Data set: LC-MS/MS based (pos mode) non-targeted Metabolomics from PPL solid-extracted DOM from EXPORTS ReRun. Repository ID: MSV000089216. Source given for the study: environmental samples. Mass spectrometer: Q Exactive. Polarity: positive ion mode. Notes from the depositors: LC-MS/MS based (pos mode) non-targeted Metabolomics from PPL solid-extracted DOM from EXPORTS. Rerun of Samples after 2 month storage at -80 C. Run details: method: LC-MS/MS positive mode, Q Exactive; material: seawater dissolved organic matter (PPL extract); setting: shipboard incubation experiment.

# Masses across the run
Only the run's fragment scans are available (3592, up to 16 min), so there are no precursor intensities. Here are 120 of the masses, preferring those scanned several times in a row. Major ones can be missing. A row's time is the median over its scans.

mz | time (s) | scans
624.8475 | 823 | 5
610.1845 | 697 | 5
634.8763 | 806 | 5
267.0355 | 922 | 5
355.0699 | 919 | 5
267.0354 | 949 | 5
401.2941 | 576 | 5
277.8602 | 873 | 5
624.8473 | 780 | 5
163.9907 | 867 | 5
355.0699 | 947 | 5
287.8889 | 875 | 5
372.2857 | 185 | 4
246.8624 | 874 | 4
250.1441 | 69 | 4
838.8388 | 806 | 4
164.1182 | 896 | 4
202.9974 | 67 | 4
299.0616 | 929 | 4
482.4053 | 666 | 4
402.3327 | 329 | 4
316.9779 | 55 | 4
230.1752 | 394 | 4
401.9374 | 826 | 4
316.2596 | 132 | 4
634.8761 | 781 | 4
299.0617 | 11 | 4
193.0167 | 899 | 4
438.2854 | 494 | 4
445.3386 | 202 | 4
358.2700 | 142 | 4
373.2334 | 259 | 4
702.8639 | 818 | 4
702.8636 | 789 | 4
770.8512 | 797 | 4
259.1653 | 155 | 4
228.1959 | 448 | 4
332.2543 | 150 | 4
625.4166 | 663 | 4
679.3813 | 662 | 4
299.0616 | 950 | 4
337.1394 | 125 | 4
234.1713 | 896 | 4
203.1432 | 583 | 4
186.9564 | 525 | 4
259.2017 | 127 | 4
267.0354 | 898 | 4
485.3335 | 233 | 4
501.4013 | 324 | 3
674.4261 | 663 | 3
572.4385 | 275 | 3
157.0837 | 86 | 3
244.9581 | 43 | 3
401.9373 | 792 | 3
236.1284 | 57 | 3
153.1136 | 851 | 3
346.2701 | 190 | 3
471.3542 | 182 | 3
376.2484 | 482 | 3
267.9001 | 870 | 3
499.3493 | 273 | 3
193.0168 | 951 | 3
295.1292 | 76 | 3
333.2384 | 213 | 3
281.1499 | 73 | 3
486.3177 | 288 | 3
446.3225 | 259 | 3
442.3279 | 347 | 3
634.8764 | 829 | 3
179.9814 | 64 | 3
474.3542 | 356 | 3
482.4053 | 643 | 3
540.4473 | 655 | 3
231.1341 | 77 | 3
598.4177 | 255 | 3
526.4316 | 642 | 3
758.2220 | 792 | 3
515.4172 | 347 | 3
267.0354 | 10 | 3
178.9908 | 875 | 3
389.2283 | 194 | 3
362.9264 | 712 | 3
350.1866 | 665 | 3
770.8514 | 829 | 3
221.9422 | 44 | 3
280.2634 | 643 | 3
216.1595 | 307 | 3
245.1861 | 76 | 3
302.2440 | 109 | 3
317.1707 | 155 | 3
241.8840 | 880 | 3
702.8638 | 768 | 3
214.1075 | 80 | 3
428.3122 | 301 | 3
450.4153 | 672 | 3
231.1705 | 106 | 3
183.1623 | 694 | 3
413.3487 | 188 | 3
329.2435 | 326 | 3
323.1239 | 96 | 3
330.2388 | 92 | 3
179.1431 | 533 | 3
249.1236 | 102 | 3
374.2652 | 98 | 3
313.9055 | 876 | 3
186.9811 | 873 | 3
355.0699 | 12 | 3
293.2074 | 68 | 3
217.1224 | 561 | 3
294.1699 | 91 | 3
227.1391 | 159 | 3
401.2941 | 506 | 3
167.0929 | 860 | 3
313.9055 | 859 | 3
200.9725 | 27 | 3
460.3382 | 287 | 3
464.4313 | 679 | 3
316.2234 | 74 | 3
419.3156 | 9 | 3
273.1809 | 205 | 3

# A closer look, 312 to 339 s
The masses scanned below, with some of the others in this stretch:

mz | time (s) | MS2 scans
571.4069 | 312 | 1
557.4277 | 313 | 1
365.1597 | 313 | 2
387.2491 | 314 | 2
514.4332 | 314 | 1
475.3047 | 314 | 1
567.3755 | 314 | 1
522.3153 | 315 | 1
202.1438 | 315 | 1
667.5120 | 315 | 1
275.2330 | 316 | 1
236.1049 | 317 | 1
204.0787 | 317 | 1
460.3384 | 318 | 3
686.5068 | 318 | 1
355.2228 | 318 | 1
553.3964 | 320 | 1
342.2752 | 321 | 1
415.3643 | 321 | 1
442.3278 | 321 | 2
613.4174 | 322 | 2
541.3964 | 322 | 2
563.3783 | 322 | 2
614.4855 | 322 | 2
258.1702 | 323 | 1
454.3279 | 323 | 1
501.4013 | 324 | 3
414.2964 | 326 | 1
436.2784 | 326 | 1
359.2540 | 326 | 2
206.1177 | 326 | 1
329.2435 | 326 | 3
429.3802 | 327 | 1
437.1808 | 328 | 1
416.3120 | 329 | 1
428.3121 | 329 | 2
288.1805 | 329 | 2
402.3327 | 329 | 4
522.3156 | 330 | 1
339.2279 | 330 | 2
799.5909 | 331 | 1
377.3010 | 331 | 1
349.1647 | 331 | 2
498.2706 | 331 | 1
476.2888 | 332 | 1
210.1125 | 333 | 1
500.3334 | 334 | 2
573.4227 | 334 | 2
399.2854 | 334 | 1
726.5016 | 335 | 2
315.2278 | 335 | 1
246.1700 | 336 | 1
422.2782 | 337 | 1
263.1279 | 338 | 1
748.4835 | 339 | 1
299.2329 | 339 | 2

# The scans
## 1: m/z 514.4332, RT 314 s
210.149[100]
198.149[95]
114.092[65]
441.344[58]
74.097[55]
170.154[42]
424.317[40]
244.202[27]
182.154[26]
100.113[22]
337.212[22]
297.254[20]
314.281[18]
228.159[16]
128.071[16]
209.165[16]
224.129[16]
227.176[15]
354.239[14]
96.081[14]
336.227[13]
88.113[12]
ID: Small ions: 170.154 C10H20NO+, 128.071 C6H10NO2+, 114.092 C6H12NO+, 100.113 C6H14N+, 96.081 C6H10N+, 88.113 C5H14N+, 74.097 C4H12N+. No formula scored well. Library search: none.

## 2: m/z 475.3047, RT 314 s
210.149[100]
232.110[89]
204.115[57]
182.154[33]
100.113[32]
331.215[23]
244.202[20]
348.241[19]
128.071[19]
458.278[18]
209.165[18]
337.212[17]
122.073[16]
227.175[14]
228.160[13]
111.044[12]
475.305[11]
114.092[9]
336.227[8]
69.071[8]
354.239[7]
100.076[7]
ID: Mass differences fit NH3 to 458.278. Small ions: 128.071 C6H10NO2+, 114.092 C6H12NO+, 111.044 C6H7O2+, 100.113 C6H14N+, 100.076 C5H10NO+, 69.071 C5H9+. Tentative formulas, best first: C27H40N4NaO2+ 0.28. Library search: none.

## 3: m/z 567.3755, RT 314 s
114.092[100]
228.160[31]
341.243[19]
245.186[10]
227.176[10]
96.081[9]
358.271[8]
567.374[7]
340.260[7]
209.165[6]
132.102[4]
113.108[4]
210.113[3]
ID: Tentative composition C29H51N4O7+.
Peaks:
  m/z 96.081 C6H10N+
  m/z 114.092 C6H12NO+
  m/z 209.165 C12H21N2O+
  m/z 227.176 C12H23N2O2+
  m/z 228.160 C12H22NO3+
  m/z 245.186 C12H25N2O3+
  m/z 340.260 C18H34N3O3+
  m/z 341.243 C18H33N2O4+
  m/z 358.271 C18H36N3O4+
  m/z 567.374 C29H51N4O7+ (precursor)
Candidates for C29H50N4O7 [M+H]+, with the chance of each:
  0.14 CC1CC(=O)N(CCCCCC(=O)NCCCCCC(=O)NCCCCCC(=O)NCCCCCC(=O)O)C1=O (in silico)
  0.86 something else

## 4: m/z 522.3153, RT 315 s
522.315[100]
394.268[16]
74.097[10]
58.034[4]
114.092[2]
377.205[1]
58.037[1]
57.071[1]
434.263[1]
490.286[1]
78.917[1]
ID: Likely formula C25H45N3O7 ([M+Na]+, ion C25H45N3NaO7+). Class: Fatty Acyls. Another ion of the same compound would help confirm this.
Peaks:
  m/z 57.071 C4H9+
  m/z 74.097 C4H12N+
  m/z 114.092 C6H12NO+
  m/z 377.205 C18H30N2NaO5+
  m/z 394.268 C19H37N3NaO4+
  m/z 434.263 C21H37N3NaO5+ (loss of C4H8O2)
  m/z 522.315 C25H45N3NaO7+ (precursor)

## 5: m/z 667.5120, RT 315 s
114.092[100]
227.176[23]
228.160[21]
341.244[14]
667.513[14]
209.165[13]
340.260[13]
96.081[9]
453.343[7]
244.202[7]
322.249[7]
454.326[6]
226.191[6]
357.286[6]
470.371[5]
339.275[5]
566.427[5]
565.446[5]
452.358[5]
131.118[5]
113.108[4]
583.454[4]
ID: Tentative composition C35H67N6O6+.
Peaks:
  m/z 96.081 C6H10N+
  m/z 113.108 C6H13N2+
  m/z 114.092 C6H12NO+
  m/z 131.118 C6H15N2O+
  m/z 209.165 C12H21N2O+
  m/z 226.191 C12H24N3O+
  m/z 227.176 C12H23N2O2+
  m/z 228.160 C12H22NO3+
  m/z 244.202 C12H26N3O2+
  m/z 322.249 C18H32N3O2+
  m/z 339.275 C18H35N4O2+
  m/z 340.260 C18H34N3O3+
  m/z 341.244 C18H33N2O4+
  m/z 357.286 C18H37N4O3+
  m/z 453.343 C24H45N4O4+
  m/z 470.371 C24H48N5O4+
  m/z 667.513 C35H67N6O6+ (precursor)
Candidates for C35H66N6O6 [M+H]+, with the chance of each:
  0.12 CCCCC(=O)NCCCCCC(=O)NCCCCCC(=O)NCCCCCC(=O)NCCCCCC(=O)NCCCCCC(N)=O (in silico)
  0.88 something else

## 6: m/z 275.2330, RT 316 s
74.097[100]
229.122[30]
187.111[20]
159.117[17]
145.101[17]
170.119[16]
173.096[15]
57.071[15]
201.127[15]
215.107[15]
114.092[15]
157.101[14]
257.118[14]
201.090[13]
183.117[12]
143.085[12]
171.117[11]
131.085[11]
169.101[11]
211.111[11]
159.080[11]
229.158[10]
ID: The ion is C14H31N2O3+. Another ion of the same compound would help confirm this. Much of the strong signal is not assigned to this ion.

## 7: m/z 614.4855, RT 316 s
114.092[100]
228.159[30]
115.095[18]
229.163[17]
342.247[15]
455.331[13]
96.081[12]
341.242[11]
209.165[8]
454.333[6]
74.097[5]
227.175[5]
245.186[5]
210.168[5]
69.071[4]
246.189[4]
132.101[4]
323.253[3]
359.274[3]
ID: Small ions: 114.092 C6H12NO+, 96.081 C6H10N+, 74.097 C4H12N+. No formula scored well. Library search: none.

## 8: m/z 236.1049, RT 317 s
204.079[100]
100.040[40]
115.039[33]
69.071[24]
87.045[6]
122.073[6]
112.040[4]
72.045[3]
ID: Likely formula C10H18ClNO3 ([M+H]+, ion C10H19ClNO3+). Class: Fatty Acyls.
Peaks:
  m/z 69.071 C5H9+
  m/z 87.045 C4H7O2+
  m/z 100.040 C4H6NO2+
  m/z 115.039 C5H7O3+
  m/z 122.073 C5H13ClN+
  m/z 204.079 C9H15ClNO2+ (loss of CH4O)
Candidates for C10H18ClNO3 [M+H]+, with the chance of each:
  0.23 COC(=O)CCC(=O)NCCCCCCl (in silico)
  0.77 something else

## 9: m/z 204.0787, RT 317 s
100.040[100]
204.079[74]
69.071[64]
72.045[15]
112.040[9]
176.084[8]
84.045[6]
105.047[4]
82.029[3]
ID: Tentative composition C9H15ClNO2+. May be an in-source fragment.
Peaks:
  m/z 69.071 C5H9+
  m/z 72.045 C3H6NO+
  m/z 84.045 C4H6NO+
  m/z 100.040 C4H6NO2+
  m/z 112.040 C5H6NO2+ (loss of C4H9Cl)
  m/z 176.084 C8H15ClNO+ (loss of CO)
  m/z 204.079 C9H15ClNO2+ (precursor)

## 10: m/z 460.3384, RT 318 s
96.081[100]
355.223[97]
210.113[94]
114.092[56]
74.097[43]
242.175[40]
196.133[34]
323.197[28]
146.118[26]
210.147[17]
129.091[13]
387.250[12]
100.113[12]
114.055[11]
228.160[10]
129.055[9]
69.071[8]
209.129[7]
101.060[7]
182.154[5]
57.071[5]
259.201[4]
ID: Likely formula C23H42N2O6 ([M+NH4]+, ion C23H46N3O6+).
Peaks:
  m/z 57.071 C4H9+
  m/z 69.071 C5H9+
  m/z 74.097 C4H12N+
  m/z 96.081 C6H10N+
  m/z 100.113 C6H14N+
  m/z 101.060 C5H9O2+
  m/z 114.055 C5H8NO2+
  m/z 114.092 C6H12NO+
  m/z 129.055 C6H9O3+
  m/z 129.091 C7H13O2+
  m/z 146.118 C7H16NO2+
  m/z 182.154 C11H20NO+
  m/z 196.133 C11H18NO2+
  m/z 209.129 C11H17N2O2+
  m/z 210.113 C11H16NO3+
  m/z 228.160 C12H22NO3+
  m/z 242.175 C13H24NO3+
  m/z 387.250 C19H35N2O6+ (loss of C4H11N)

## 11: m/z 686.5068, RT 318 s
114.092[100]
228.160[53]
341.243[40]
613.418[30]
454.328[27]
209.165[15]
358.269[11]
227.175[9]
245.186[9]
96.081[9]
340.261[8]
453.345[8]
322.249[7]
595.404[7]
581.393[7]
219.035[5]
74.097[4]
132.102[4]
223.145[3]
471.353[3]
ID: Tentative composition C35H68N5O8+. A better scan would help confirm this.
Peaks:
  m/z 74.097 C4H12N+
  m/z 96.081 C6H10N+
  m/z 114.092 C6H12NO+
  m/z 209.165 C12H21N2O+
  m/z 227.175 C12H23N2O2+
  m/z 228.160 C12H22NO3+
  m/z 245.186 C12H25N2O3+
  m/z 322.249 C18H32N3O2+
  m/z 340.261 C18H34N3O3+
  m/z 341.243 C18H33N2O4+
  m/z 453.345 C24H45N4O4+
  m/z 454.328 C24H44N3O5+
  m/z 613.418 C31H57N4O8+ (loss of C4H11N)

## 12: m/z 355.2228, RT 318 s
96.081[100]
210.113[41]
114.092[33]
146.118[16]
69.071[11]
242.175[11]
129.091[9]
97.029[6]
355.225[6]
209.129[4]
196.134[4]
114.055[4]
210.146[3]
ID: Likely formula C18H30N2O5 ([M+H]+, ion C18H31N2O5+).
Peaks:
  m/z 69.071 C5H9+
  m/z 96.081 C6H10N+
  m/z 97.029 C5H5O2+
  m/z 114.092 C6H12NO+
  m/z 129.091 C7H13O2+
  m/z 146.118 C7H16NO2+
  m/z 210.113 C11H16NO3+
  m/z 242.175 C13H24NO3+
  m/z 355.225 C18H31N2O5+ (precursor)

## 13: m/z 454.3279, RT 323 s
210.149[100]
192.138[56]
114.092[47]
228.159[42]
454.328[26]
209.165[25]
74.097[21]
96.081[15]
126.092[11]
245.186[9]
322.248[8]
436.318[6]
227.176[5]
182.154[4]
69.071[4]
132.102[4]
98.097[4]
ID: The ion is C24H44N3O5+.
Peaks:
  m/z 69.071 C5H9+
  m/z 74.097 C4H12N+
  m/z 96.081 C6H10N+
  m/z 114.092 C6H12NO+
  m/z 126.092 C7H12NO+
  m/z 182.154 C11H20NO+
  m/z 192.138 C12H18NO+
  m/z 209.165 C12H21N2O+
  m/z 210.149 C12H20NO2+
  m/z 227.176 C12H23N2O2+
  m/z 228.159 C12H22NO3+
  m/z 245.186 C12H25N2O3+
  m/z 436.318 C24H42N3O4+ (loss of H2O)
  m/z 454.328 C24H44N3O5+ (precursor)

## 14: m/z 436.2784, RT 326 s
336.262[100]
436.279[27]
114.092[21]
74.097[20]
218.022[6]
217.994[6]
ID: Likely formula C21H39N3O5 ([M+Na]+, ion C21H39N3NaO5+). Class: Fatty Acyls. Another ion of the same compound would help confirm this.
Peaks:
  m/z 74.097 C4H12N+
  m/z 114.092 C6H12NO+
  m/z 336.262 C17H35N3NaO2+
  m/z 436.279 C21H39N3NaO5+ (precursor)

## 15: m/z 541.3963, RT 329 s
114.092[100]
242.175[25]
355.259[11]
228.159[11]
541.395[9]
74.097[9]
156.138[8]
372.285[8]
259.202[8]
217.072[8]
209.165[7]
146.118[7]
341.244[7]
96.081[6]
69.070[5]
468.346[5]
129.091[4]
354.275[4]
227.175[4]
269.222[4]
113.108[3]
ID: Likely formula C28H52N4O6 ([M+H]+, ion C28H53N4O6+). Class: Fatty Acyls.
Peaks:
  m/z 69.070 C5H9+
  m/z 74.097 C4H12N+
  m/z 96.081 C6H10N+
  m/z 114.092 C6H12NO+
  m/z 129.091 C7H13O2+
  m/z 146.118 C7H16NO2+
  m/z 156.138 C9H18NO+
  m/z 209.165 C12H21N2O+
  m/z 228.159 C12H22NO3+
  m/z 242.175 C13H24NO3+
  m/z 259.202 C13H27N2O3+
  m/z 341.244 C18H33N2O4+
  m/z 354.275 C19H36N3O3+
  m/z 355.259 C19H35N2O4+
  m/z 541.395 C28H53N4O6+ (precursor)

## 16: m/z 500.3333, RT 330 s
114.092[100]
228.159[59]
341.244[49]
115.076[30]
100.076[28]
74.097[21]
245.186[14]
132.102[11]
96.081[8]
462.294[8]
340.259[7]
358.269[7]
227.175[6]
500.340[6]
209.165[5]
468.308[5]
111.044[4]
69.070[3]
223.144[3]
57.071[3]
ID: Likely formula C25H45N3O7 ([M+H]+, ion C25H46N3O7+). Class: Fatty Acyls.
Peaks:
  m/z 74.097 C4H12N+
  m/z 96.081 C6H10N+
  m/z 100.076 C5H10NO+
  m/z 114.092 C6H12NO+
  m/z 115.076 C6H11O2+
  m/z 132.102 C6H14NO2+
  m/z 209.165 C12H21N2O+
  m/z 227.175 C12H23N2O2+
  m/z 228.159 C12H22NO3+
  m/z 245.186 C12H25N2O3+
  m/z 341.244 C18H33N2O4+
  m/z 468.308 C24H42N3O6+ (loss of CH4O)
  m/z 500.340 C25H46N3O7+ (precursor)
Candidates for C25H45N3O7 [M+H]+, with the chance of each:
  0.13 COC(=O)CCCCC(=O)NCCCCCC(=O)NCCCCCC(=O)NCCCCCC(=O)O (in silico)
  0.87 something else

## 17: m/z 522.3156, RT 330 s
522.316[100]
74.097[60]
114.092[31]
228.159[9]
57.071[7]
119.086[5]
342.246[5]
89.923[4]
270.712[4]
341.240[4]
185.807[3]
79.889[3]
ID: Appears at about the same time as scan 16, and the two masses fit one molecule, C25H45N3O7, as [M+H]+ there and [M+Na]+ here. That would make the ion C25H45N3NaO7+.
Peaks:
  m/z 57.071 C4H9+
  m/z 74.097 C4H12N+
  m/z 114.092 C6H12NO+
  m/z 119.086 C9H11+
  m/z 522.316 C25H45N3NaO7+ (precursor)

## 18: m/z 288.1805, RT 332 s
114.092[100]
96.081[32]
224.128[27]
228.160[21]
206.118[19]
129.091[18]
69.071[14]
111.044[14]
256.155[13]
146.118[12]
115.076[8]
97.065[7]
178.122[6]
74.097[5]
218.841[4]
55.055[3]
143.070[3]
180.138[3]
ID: Likely formula C14H25NO5 ([M+H]+, ion C14H26NO5+). Class: Fatty Acyls.
Peaks:
  m/z 69.071 C5H9+
  m/z 74.097 C4H12N+
  m/z 96.081 C6H10N+
  m/z 97.065 C6H9O+
  m/z 111.044 C6H7O2+
  m/z 114.092 C6H12NO+
  m/z 115.076 C6H11O2+
  m/z 129.091 C7H13O2+
  m/z 146.118 C7H16NO2+
  m/z 206.118 C12H16NO2+
  m/z 224.128 C12H18NO3+
  m/z 228.160 C12H22NO3+ (loss of C2H4O2)
  m/z 256.155 C13H22NO4+ (loss of CH4O)
Candidates for C14H25NO5 [M+H]+, with the chance of each:
  0.10 COC(=O)CCCCCNC(=O)CCCCCC(=O)O (in silico)
  0.05 COC(=O)CCCCCNC(=O)CCCCC(=O)OC (in silico)
  0.85 something else

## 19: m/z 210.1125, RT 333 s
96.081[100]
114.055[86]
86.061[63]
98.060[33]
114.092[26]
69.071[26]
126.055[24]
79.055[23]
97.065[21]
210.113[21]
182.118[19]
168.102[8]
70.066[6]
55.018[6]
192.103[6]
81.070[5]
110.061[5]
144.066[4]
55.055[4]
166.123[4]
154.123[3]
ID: The ion is C11H16NO3+.
Peaks:
  m/z 55.018 C3H3O+
  m/z 55.055 C4H7+
  m/z 69.071 C5H9+
  m/z 70.066 C4H8N+
  m/z 79.055 C6H7+
  m/z 81.070 C6H9+
  m/z 86.061 C4H8NO+
  m/z 96.081 C6H10N+
  m/z 97.065 C6H9O+
  m/z 98.060 C5H8NO+
  m/z 110.061 C6H8NO+
  m/z 114.055 C5H8NO2+ (loss of C6H8O)
  m/z 114.092 C6H12NO+ (loss of C5H4O2)
  m/z 126.055 C6H8NO2+ (loss of C5H8O)
  m/z 144.066 C6H10NO3+ (loss of C5H6)
  m/z 168.102 C9H14NO2+ (loss of C2H2O)
  m/z 182.118 C10H16NO2+ (loss of CO)
  m/z 192.103 C11H14NO2+ (loss of H2O)
  m/z 210.113 C11H16NO3+ (precursor)

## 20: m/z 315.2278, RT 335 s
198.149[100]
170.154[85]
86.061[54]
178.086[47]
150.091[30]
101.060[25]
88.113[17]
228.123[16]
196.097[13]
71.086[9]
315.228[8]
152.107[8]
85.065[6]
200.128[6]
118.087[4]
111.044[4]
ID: Likely formula C16H30N2O4 ([M+H]+, ion C16H31N2O4+). Class: Carboxylic acids and derivatives.
Peaks:
  m/z 71.086 C5H11+
  m/z 85.065 C5H9O+
  m/z 86.061 C4H8NO+
  m/z 88.113 C5H14N+
  m/z 101.060 C5H9O2+
  m/z 111.044 C6H7O2+
  m/z 118.087 C5H12NO2+
  m/z 150.091 C9H12NO+
  m/z 152.107 C9H14NO+
  m/z 170.154 C10H20NO+
  m/z 198.149 C11H20NO2+
  m/z 200.128 C10H18NO3+
  m/z 228.123 C11H18NO4+ (loss of C5H13N)
  m/z 315.228 C16H31N2O4+ (precursor)

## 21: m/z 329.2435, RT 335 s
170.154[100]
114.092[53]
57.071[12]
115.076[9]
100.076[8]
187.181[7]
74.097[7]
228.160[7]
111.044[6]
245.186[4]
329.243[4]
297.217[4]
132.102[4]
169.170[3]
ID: Likely formula C17H32N2O4 ([M+H]+, ion C17H33N2O4+). Class: Fatty Acyls.
Peaks:
  m/z 57.071 C4H9+
  m/z 74.097 C4H12N+
  m/z 100.076 C5H10NO+
  m/z 111.044 C6H7O2+
  m/z 114.092 C6H12NO+
  m/z 115.076 C6H11O2+
  m/z 170.154 C10H20NO+
  m/z 187.181 C10H23N2O+
  m/z 228.160 C12H22NO3+
  m/z 245.186 C12H25N2O3+ (loss of C5H8O)
  m/z 297.217 C16H29N2O3+ (loss of CH4O)
  m/z 329.243 C17H33N2O4+ (precursor)

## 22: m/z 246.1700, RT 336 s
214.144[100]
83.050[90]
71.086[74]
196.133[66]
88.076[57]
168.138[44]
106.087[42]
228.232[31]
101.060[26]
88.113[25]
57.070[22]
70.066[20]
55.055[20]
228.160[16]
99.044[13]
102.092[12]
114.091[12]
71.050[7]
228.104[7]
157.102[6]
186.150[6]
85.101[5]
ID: The ion is C12H24NO4+.
Peaks:
  m/z 55.055 C4H7+
  m/z 57.070 C4H9+
  m/z 70.066 C4H8N+
  m/z 71.050 C4H7O+
  m/z 71.086 C5H11+
  m/z 83.050 C5H7O+
  m/z 85.101 C6H13+
  m/z 88.076 C4H10NO+
  m/z 88.113 C5H14N+
  m/z 99.044 C5H7O2+
  m/z 101.060 C5H9O2+
  m/z 102.092 C5H12NO+
  m/z 106.087 C4H12NO2+
  m/z 114.091 C6H12NO+
  m/z 157.102 C12H13+
  m/z 168.138 C10H18NO+ (loss of C2H6O3)
  m/z 186.150 C10H20NO2+ (loss of C2H4O2)
  m/z 196.133 C11H18NO2+
  m/z 214.144 C11H20NO3+ (loss of CH4O)
  m/z 228.160 C12H22NO3+ (loss of H2O)

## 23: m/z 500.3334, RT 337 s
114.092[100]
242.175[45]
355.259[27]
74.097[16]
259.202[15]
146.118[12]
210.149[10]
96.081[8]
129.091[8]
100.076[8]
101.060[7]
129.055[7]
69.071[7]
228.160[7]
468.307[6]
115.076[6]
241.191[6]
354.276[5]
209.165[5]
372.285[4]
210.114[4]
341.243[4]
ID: Likely formula C25H45N3O7 ([M+H]+, ion C25H46N3O7+). Class: Fatty Acyls.
Peaks:
  m/z 69.071 C5H9+
  m/z 74.097 C4H12N+
  m/z 96.081 C6H10N+
  m/z 100.076 C5H10NO+
  m/z 101.060 C5H9O2+
  m/z 114.092 C6H12NO+
  m/z 115.076 C6H11O2+
  m/z 129.055 C6H9O3+
  m/z 129.091 C7H13O2+
  m/z 146.118 C7H16NO2+
  m/z 209.165 C12H21N2O+
  m/z 210.149 C12H20NO2+
  m/z 228.160 C12H22NO3+
  m/z 241.191 C13H25N2O2+
  m/z 242.175 C13H24NO3+
  m/z 259.202 C13H27N2O3+
  m/z 354.276 C19H36N3O3+
  m/z 355.259 C19H35N2O4+
  m/z 468.307 C24H42N3O6+ (loss of CH4O)

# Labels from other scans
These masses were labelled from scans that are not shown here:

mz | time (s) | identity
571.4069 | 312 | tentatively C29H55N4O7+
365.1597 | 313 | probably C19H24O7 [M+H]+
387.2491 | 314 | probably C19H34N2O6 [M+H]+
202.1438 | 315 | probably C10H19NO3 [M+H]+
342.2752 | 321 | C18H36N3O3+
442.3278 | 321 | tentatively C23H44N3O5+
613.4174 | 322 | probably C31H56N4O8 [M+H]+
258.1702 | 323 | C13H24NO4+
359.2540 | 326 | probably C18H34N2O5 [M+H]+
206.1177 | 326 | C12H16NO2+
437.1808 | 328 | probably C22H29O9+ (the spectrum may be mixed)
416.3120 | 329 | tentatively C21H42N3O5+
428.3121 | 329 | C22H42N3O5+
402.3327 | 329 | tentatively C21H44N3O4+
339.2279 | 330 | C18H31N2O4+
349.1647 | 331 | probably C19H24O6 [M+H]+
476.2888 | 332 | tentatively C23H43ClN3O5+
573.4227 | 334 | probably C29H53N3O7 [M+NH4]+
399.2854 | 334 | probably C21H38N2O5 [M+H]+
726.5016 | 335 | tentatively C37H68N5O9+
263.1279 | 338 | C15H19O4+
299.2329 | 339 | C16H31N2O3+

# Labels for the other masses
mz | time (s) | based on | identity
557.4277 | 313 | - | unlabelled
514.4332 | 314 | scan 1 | unlabelled
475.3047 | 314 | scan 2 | unlabelled
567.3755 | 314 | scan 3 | tentatively C29H51N4O7+
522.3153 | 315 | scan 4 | probably C25H45N3O7 [M+Na]+
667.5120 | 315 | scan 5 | tentatively C35H67N6O6+
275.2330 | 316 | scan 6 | probably C14H31N2O3+ (the spectrum may be mixed)
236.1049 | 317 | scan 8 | probably C10H18ClNO3 [M+H]+
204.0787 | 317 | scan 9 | tentatively C9H15ClNO2+
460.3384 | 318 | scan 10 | probably C23H42N2O6 [M+NH4]+
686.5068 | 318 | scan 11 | tentatively C35H68N5O8+
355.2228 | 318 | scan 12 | probably C18H30N2O5 [M+H]+
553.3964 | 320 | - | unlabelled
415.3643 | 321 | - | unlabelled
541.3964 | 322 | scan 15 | probably C28H52N4O6 [M+H]+
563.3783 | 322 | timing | probably [M+Na]+ of the molecule that gives 541.3964 (C28H52N4O6)
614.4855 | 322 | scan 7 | unlabelled
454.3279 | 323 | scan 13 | C24H44N3O5+
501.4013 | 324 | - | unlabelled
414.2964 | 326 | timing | probably [M+H]+ of the molecule that gives 436.2784 (C21H39N3O5)
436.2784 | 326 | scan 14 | probably C21H39N3O5 [M+Na]+
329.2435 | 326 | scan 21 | probably C17H32N2O4 [M+H]+
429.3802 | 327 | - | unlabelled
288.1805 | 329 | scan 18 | probably C14H25NO5 [M+H]+
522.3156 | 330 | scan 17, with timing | probably [M+Na]+ of the molecule that gives 500.3334 (C25H45N3O7)
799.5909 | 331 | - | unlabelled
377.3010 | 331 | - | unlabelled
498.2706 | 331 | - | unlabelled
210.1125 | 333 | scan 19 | C11H16NO3+
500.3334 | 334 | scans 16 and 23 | probably C25H45N3O7 [M+H]+
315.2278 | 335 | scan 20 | probably C16H30N2O4 [M+H]+
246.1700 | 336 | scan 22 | C12H24NO4+
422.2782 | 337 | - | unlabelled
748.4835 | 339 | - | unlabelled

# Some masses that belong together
- At 322 s, 2 masses probably come from one molecule, C28H52N4O6: 541.3964 [M+H]+ and 563.3783 [M+Na]+.
- At 326 s, 2 masses probably come from one molecule, C21H39N3O5: 436.2784 [M+Na]+ and 414.2964 [M+H]+.
- At 334 s, 2 masses probably come from one molecule, C25H45N3O7: 500.3334 [M+H]+ and 522.3156 [M+Na]+.